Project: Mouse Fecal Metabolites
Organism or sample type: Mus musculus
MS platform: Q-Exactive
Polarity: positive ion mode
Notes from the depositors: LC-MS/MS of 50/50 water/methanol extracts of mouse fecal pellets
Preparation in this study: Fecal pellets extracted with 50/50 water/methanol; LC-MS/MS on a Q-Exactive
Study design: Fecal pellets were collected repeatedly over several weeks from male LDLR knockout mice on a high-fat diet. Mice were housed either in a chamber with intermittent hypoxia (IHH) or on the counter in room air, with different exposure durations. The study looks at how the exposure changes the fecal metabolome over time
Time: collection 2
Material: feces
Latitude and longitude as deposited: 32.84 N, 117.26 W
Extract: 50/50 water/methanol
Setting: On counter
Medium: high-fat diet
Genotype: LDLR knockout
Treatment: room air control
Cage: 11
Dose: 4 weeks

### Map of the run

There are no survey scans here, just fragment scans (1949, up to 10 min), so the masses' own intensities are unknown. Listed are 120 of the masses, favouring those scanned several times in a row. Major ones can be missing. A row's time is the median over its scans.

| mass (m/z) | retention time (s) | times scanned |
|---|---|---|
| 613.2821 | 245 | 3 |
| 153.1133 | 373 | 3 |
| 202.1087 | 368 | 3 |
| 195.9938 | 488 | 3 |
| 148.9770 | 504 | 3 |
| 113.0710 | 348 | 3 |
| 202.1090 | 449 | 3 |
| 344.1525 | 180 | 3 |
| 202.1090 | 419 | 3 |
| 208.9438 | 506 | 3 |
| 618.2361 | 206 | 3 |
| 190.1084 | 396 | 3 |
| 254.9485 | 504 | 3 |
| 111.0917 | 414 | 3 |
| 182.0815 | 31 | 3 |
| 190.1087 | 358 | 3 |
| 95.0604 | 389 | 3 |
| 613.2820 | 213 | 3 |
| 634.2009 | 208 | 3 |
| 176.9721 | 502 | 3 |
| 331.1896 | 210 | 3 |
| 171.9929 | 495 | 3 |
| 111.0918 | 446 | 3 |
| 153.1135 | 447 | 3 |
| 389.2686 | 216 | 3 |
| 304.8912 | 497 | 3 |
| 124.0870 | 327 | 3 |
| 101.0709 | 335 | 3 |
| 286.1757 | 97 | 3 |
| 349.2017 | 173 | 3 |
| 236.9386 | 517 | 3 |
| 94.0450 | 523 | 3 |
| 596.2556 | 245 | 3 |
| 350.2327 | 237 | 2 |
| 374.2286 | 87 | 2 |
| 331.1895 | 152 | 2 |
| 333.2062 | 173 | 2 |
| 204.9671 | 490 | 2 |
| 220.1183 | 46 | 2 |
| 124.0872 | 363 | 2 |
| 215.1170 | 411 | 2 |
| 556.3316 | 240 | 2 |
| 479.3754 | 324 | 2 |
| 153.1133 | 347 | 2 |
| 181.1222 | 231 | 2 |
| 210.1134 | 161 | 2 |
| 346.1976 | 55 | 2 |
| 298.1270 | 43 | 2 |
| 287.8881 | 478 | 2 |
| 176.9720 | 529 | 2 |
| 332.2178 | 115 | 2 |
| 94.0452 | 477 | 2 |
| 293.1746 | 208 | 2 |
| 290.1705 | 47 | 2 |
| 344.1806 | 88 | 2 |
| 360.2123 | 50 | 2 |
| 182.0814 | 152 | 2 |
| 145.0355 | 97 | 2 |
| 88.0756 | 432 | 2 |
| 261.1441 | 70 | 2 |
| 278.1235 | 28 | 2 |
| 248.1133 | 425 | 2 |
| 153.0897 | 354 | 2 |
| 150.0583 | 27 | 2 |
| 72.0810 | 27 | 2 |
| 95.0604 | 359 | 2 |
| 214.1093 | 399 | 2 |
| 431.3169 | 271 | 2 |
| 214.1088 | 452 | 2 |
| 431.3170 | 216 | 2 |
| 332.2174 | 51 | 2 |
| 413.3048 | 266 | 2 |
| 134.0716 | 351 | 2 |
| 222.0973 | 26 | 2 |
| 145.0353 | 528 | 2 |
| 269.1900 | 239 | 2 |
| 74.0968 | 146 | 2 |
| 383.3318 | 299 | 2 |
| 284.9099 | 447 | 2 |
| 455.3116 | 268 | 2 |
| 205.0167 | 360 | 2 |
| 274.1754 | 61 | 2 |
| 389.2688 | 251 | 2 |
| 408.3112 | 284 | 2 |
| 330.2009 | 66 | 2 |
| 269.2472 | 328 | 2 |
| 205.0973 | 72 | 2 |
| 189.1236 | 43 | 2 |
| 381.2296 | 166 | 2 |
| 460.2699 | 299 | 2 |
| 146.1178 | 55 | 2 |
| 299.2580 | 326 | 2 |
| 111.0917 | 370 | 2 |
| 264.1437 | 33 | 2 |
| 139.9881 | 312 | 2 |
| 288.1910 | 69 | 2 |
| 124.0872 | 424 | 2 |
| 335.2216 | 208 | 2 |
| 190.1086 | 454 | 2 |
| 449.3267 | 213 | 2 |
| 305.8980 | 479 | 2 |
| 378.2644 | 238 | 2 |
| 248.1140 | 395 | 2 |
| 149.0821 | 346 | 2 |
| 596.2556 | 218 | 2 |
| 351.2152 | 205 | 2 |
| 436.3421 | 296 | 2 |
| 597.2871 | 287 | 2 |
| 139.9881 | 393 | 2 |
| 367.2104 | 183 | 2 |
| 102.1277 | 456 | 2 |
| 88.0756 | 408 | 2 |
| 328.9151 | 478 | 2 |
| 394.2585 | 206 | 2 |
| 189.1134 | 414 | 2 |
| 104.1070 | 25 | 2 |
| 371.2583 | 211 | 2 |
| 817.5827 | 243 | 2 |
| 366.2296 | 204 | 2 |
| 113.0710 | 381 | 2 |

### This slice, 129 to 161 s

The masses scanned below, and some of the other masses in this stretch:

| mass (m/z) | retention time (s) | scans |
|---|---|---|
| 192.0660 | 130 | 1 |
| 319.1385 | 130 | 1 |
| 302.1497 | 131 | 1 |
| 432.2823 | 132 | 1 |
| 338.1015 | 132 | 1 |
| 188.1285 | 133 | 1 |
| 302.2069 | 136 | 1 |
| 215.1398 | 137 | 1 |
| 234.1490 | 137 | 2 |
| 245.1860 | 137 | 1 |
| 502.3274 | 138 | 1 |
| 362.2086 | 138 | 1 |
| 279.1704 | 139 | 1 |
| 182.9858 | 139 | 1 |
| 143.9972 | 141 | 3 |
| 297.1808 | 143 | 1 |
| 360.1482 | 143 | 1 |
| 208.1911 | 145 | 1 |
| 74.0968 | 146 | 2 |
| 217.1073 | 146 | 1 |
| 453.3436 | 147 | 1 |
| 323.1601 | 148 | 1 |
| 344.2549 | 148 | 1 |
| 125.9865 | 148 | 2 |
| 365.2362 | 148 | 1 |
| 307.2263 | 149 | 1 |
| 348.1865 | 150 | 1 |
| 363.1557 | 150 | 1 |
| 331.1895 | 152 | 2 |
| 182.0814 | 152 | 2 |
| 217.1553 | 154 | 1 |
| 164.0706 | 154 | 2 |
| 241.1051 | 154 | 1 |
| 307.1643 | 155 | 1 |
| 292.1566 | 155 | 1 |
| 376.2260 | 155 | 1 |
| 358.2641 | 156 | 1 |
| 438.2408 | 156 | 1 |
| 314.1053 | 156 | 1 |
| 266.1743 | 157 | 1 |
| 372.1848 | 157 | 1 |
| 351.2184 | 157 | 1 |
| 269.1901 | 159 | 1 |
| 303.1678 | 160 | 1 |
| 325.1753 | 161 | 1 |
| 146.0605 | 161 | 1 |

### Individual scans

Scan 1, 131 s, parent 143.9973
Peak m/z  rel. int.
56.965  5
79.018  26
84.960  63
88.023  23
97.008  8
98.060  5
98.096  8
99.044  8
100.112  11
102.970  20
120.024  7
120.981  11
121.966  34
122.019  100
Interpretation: Likely inorganic or metal-containing ion. This scan alone may not settle the call.

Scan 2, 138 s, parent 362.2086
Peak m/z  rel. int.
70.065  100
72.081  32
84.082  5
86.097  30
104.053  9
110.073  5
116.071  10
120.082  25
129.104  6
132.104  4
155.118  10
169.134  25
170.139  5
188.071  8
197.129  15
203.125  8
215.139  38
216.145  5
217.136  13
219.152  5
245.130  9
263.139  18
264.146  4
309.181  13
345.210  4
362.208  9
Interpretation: Likely formula C19H27N3O4 ([M+H]+, ion C19H28N3O4+).
Annotated peaks:
  70.065 C4H8N+
  72.081 C4H10N+
  84.082 C5H10N+
  86.097 C5H12N+
  116.071 C5H10NO2+
  155.118 C8H15N2O+
  169.134 C9H17N2O+
  188.071 C11H10NO2+
  197.129 C10H17N2O2+
  215.139 C10H19N2O3+
  245.130 C14H17N2O2+
  263.139 C14H19N2O3+
  309.181 C16H25N2O4+
  362.208 C19H28N3O4+ (precursor)
Possible structures for C19H27N3O4 [M+H]+ (probability):
  Pro-Phe-Val, CC(C)C(NC(=O)C(Cc1ccccc1)NC(=O)C1CCCN1)C(=O)O 0.09
  Phe-Pro-Val, CC(C)C(NC(=O)C1CCCN1C(=O)C(N)Cc1ccccc1)C(=O)O 0.03
  other 0.88

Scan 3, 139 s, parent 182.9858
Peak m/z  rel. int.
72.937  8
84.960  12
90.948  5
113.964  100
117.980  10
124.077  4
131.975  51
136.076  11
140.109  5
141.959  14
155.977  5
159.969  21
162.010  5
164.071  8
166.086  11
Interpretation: Likely inorganic or metal-containing ion.

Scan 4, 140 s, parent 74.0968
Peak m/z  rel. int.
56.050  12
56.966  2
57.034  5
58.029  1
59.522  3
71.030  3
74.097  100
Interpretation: Ion formula probably C4H12N+. This scan alone may not settle the call.

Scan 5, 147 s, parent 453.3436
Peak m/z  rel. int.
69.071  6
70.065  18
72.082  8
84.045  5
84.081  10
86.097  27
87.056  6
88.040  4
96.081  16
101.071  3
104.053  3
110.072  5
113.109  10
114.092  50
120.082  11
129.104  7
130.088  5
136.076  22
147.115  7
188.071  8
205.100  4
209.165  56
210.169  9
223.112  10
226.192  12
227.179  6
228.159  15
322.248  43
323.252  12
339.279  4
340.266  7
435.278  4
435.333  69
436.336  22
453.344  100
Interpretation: The ion is C24H45N4O4+. Likely class: Lactams.
Annotated peaks:
  69.071 C5H9+
  70.065 C4H8N+
  72.082 C4H10N+
  84.045 C4H6NO+
  84.081 C5H10N+
  86.097 C5H12N+
  87.056 C3H7N2O+
  88.040 C3H6NO2+
  96.081 C6H10N+
  101.071 C4H9N2O+
  114.092 C6H12NO+
  136.076 C8H10NO+
  188.071 C11H10NO2+
  205.100 C16H13+
  209.165 C12H21N2O+
  223.112 C16H15O+
  226.192 C12H24N3O+
  227.179 C17H23+
  228.159 C12H22NO3+
  322.248 C18H32N3O2+
  339.279 C23H35N2+
  435.333 C24H43N4O3+
  453.344 C24H45N4O4+ (precursor)

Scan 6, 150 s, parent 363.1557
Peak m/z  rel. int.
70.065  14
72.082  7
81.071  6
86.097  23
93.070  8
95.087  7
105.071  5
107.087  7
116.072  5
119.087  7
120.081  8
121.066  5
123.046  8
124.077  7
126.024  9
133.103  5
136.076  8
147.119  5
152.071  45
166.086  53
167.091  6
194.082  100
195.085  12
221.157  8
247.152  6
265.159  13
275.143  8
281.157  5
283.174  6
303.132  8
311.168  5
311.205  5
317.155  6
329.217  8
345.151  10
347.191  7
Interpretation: Likely formula C18H22N2O6 ([M+H]+, ion C18H23N2O6+).
Annotated peaks:
  70.065 C4H8N+
  72.082 C4H10N+
  81.071 C6H9+
  86.097 C5H12N+
  93.070 C7H9+
  95.087 C7H11+
  120.081 C8H10N+
  136.076 C8H10NO+
  152.071 C8H10NO2+
  166.086 C9H12NO2+
  194.082 C10H12NO3+

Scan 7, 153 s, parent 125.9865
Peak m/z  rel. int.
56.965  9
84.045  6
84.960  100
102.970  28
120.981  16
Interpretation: Reads as calcium adduct ion (CaC3H4NO2+).

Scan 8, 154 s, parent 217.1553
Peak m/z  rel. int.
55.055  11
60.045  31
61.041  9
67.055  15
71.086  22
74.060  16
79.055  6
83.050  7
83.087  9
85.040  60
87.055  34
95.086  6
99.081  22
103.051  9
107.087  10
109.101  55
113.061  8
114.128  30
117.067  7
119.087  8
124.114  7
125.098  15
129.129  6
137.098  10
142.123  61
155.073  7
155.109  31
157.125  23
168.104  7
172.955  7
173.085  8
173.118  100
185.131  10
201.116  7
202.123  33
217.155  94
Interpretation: Ion formula probably C10H21N2O3+.
Annotated peaks:
  55.055 C4H7+
  60.045 C2H6NO+
  67.055 C5H7+
  71.086 C5H11+
  74.060 C3H8NO+
  79.055 C6H7+
  83.050 C5H7O+
  83.087 C6H11+
  85.040 C3H5N2O+
  87.055 C3H7N2O+
  95.086 C7H11+
  99.081 C6H11O+
  109.101 C8H13+
  114.128 C7H16N+
  142.123 C8H16NO+
  173.118 C9H17O3+
  217.155 C10H21N2O3+ (precursor)

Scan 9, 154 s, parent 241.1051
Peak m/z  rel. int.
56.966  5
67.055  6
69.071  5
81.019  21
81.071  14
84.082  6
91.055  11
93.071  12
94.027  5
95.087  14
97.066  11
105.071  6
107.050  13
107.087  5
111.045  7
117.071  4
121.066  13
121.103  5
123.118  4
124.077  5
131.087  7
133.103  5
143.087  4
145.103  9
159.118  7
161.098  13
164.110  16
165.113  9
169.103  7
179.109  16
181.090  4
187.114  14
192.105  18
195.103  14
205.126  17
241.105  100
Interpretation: Low-mass fragments fit 95.087 C7H11+, 91.055 C7H7+, 84.082 C5H10N+, 81.071 C6H9+, 69.071 C5H9+, 67.055 C5H7+. Commonly read as 91.055 (benzyl or tropylium), 84.082 (lysine or pipecolate immonium), though other structures fit. Formula: undetermined. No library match.

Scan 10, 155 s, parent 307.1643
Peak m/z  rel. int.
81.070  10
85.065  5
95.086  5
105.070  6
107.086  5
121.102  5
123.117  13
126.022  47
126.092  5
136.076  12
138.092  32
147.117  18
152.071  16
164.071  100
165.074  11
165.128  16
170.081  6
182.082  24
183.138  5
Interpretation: Formula only (level 4): C16H22N2O4, [M+H]+.
Annotated peaks:
  81.070 C6H9+
  85.065 C5H9O+
  95.086 C7H11+
  105.070 C8H9+
  107.086 C8H11+
  121.102 C9H13+
  123.117 C9H15+
  126.092 C7H12NO+
  136.076 C8H10NO+
  138.092 C8H12NO+
  147.117 C11H15+
  152.071 C8H10NO2+
  164.071 C9H10NO2+
  165.128 C11H17O+
  170.081 C8H12NO3+
  182.082 C9H12NO3+
  183.138 C11H19O2+

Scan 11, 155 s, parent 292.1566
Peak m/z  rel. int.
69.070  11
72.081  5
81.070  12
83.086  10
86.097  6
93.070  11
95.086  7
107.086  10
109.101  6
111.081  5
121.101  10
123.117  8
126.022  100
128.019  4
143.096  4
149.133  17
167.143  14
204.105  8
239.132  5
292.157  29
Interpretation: A weak lead: FA 11:1 amide of taurine, C13H25NO4S, [M+H]+.
Annotated peaks:
  69.070 C5H9+
  72.081 C4H10N+
  81.070 C6H9+
  83.086 C6H11+
  86.097 C5H12N+
  93.070 C7H9+
  95.086 C7H11+
  107.086 C8H11+
  109.101 C8H13+
  111.081 C7H11O+
  121.101 C9H13+
  123.117 C9H15+
  126.022 C2H8NO3S+
  149.133 C11H17+
  167.143 C11H19O+
  204.105 C9H18NO2S+
  239.132 C10H23O4S+
  292.157 C13H26NO4S+ (precursor)

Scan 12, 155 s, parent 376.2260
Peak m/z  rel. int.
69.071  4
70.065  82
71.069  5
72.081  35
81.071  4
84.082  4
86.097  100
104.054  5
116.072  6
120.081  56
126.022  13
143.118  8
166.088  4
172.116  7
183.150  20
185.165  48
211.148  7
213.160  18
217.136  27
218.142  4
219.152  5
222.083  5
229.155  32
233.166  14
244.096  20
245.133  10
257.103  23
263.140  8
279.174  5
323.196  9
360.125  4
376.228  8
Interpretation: Likely formula C20H29N3O4 ([M+H]+, ion C20H30N3O4+).
Annotated peaks:
  69.071 C5H9+
  70.065 C4H8N+
  72.081 C4H10N+
  81.071 C6H9+
  84.082 C5H10N+
  86.097 C5H12N+
  120.081 C8H10N+
  143.118 C7H15N2O+
  183.150 C10H19N2O+
  185.165 C10H21N2O+
  211.148 C16H19+
  213.160 C11H21N2O2+
  229.155 C11H21N2O3+
  233.166 C14H21N2O+
  244.096 C14H14NO3+
  245.133 C19H17+
  257.103 C15H15NO3+•
  263.140 C14H19N2O3+
  323.196 C17H27N2O4+

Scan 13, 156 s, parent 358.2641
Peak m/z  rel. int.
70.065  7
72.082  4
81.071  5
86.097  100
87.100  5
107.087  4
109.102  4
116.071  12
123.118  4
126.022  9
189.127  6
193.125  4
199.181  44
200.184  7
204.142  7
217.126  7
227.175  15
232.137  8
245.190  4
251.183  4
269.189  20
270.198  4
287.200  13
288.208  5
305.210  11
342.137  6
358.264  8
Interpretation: Low-mass fragments fit 116.071 C5H10NO2+, 86.097 C5H12N+, 81.071 C6H9+, 70.065 C4H8N+. Commonly read as 86.097 (leucine or isoleucine immonium), though other structures fit. Formula: undetermined. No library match.

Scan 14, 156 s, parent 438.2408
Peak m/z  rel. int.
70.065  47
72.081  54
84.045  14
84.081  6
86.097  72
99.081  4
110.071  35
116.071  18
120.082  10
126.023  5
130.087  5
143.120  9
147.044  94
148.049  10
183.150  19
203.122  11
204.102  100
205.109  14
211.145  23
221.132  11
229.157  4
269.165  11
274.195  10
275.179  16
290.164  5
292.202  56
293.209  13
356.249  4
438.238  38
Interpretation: [M+H]+ of C25H31N3O4; best candidate, uncertain: Dicoumaroyl Spermidine, O=C(C=Cc1ccc(O)cc1)NCCCCNCCCNC(=O)C=Cc1ccc(O)cc1.
Annotated peaks:
  70.065 C4H8N+
  72.081 C4H10N+
  84.045 C4H6NO+
  84.081 C5H10N+
  86.097 C5H12N+
  99.081 C6H11O+
  110.071 C5H8N3+
  116.071 C5H10NO2+
  147.044 C9H7O2+
  183.150 C10H19N2O+
  204.102 C12H14NO2+
  211.145 C11H19N2O2+
  221.132 C17H17+
  269.165 C17H21N2O+
  275.179 C21H23+
  290.164 C19H20N3+
  292.202 C16H26N3O2+
  293.209 C16H27N3O2+•
  438.238 C25H32N3O4+ (precursor)
Possible structures for C25H31N3O4 [M+H]+ (probability):
  Dicoumaroyl Spermidine, O=C(C=Cc1ccc(O)cc1)NCCCCNCCCNC(=O)C=Cc1ccc(O)cc1 0.64
  O=C1CC(c2ccc(O)cc2)NCCCN(C(=O)C=Cc2ccc(O)cc2)CCCCN1 0.05
  NCCCNCCCCN(C(=O)C=Cc1ccc(O)cc1)C(=O)C=Cc1ccc(O)cc1 0.03
  other 0.28

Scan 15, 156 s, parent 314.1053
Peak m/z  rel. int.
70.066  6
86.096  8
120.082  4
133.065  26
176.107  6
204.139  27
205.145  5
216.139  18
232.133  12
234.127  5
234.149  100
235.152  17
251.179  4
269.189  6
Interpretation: Mass differences fit SO3 to 234.149. Low-mass fragments fit 86.096 C5H12N+, 70.066 C4H8N+. Candidate ion formulas, none certain: C14H20NO5S+, score 0.49. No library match.

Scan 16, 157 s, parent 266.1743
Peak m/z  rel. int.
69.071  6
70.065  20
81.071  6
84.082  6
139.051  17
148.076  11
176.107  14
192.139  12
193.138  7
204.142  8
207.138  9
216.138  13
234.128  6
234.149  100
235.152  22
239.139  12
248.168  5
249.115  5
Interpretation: Likely formula C15H23NO3 ([M+H]+, ion C15H24NO3+).
Annotated peaks:
  69.071 C5H9+
  70.065 C4H8N+
  81.071 C6H9+
  84.082 C5H10N+
  148.076 C9H10NO+
  176.107 C11H14NO+
  192.139 C12H18NO+
  207.138 C13H19O2+
  216.138 C14H18NO+
  234.149 C14H20NO2+

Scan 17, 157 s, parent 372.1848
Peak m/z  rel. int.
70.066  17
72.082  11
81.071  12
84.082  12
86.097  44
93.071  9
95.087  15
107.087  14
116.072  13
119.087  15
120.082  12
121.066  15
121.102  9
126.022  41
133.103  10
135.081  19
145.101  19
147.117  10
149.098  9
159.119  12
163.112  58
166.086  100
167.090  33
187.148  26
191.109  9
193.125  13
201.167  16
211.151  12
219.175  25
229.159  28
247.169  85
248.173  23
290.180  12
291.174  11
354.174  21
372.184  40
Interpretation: Likely formula C18H29NO5S ([M+H]+, ion C18H30NO5S+).
Annotated peaks:
  70.066 C4H8N+
  72.082 C4H10N+
  81.071 C6H9+
  84.082 C5H10N+
  86.097 C5H12N+
  93.071 C7H9+
  126.022 C2H8NO3S+
  135.081 C9H11O+
  145.101 C11H13+
  147.117 C11H15+
  163.112 C11H15O+
  166.086 C9H12NO2+
  187.148 C14H19+
  191.109 C9H19O2S+
  193.125 C9H21O2S+
  201.167 C12H25S+
  211.151 C13H23S+
  219.175 C15H23O+
  229.159 C16H21O+
  247.169 C16H23O2+
  290.180 C14H28NO3S+
  354.174 C18H28NO4S+
  372.184 C18H30NO5S+ (precursor)

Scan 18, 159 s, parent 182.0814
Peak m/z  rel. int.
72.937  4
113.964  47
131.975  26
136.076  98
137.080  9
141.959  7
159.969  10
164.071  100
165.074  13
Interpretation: Likely formula C9H11NO3 ([M+H]+, ion C9H12NO3+).
Annotated peaks:
  136.076 C8H10NO+
  164.071 C9H10NO2+

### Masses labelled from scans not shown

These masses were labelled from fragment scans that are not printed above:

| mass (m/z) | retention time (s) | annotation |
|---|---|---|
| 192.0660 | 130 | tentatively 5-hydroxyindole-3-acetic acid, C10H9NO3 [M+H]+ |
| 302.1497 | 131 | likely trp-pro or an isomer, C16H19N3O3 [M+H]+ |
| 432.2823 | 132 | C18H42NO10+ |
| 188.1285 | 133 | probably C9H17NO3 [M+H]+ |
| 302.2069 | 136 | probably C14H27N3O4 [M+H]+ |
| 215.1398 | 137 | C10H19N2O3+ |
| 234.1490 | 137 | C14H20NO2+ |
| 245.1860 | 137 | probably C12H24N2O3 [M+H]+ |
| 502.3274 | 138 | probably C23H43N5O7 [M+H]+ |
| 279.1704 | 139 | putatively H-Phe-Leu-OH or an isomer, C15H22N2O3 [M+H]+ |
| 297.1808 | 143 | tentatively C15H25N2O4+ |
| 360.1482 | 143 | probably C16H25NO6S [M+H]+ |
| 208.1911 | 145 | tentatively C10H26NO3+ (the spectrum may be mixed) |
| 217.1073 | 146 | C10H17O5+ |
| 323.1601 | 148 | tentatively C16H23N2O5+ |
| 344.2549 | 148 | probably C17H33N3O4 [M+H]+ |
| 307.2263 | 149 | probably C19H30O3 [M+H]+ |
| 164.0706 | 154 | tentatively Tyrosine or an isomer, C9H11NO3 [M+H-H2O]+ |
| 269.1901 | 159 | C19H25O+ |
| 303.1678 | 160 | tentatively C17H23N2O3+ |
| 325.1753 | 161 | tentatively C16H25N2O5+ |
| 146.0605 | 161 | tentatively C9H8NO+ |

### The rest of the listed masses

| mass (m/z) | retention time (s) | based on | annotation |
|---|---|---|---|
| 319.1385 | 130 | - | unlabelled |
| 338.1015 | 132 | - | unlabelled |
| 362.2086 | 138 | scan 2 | probably C19H27N3O4 [M+H]+ |
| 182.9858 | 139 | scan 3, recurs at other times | probably an inorganic or metal-containing ion (perhaps background, or a peak's tail) |
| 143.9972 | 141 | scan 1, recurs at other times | probably an inorganic or metal-containing ion (perhaps background, or a peak's tail) |
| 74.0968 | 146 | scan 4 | tentatively C4H12N+ |
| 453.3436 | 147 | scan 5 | C24H45N4O4+ |
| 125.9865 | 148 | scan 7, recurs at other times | probably a calcium adduct ion (perhaps background, or a peak's tail) |
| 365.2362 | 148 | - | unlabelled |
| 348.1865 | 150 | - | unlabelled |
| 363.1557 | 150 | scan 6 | probably C18H22N2O6 [M+H]+ |
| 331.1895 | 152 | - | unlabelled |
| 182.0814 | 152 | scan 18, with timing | probably [M+H]+ of the molecule that gives 164.0706 (tentatively Tyrosine or an isomer) |
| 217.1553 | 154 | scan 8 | tentatively C10H21N2O3+ |
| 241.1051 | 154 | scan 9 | unlabelled |
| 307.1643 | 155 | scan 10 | probably C16H22N2O4 [M+H]+ |
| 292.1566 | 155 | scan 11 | tentatively FA 11:1 amide of taurine, C13H25NO4S [M+H]+ |
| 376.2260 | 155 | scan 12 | probably C20H29N3O4 [M+H]+ |
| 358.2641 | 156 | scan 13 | unlabelled |
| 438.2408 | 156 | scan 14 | tentatively Dicoumaroyl Spermidine, C25H31N3O4 [M+H]+ |
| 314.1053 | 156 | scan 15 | unlabelled |
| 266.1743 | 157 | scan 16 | probably C15H23NO3 [M+H]+ |
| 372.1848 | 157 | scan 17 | probably C18H29NO5S [M+H]+ |
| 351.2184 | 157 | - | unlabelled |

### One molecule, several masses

- At 154 s, 2 masses probably come from one molecule, tentatively Tyrosine or an isomer (C9H11NO3): 164.0706 [M+H-H2O]+ and 182.0814 [M+H]+.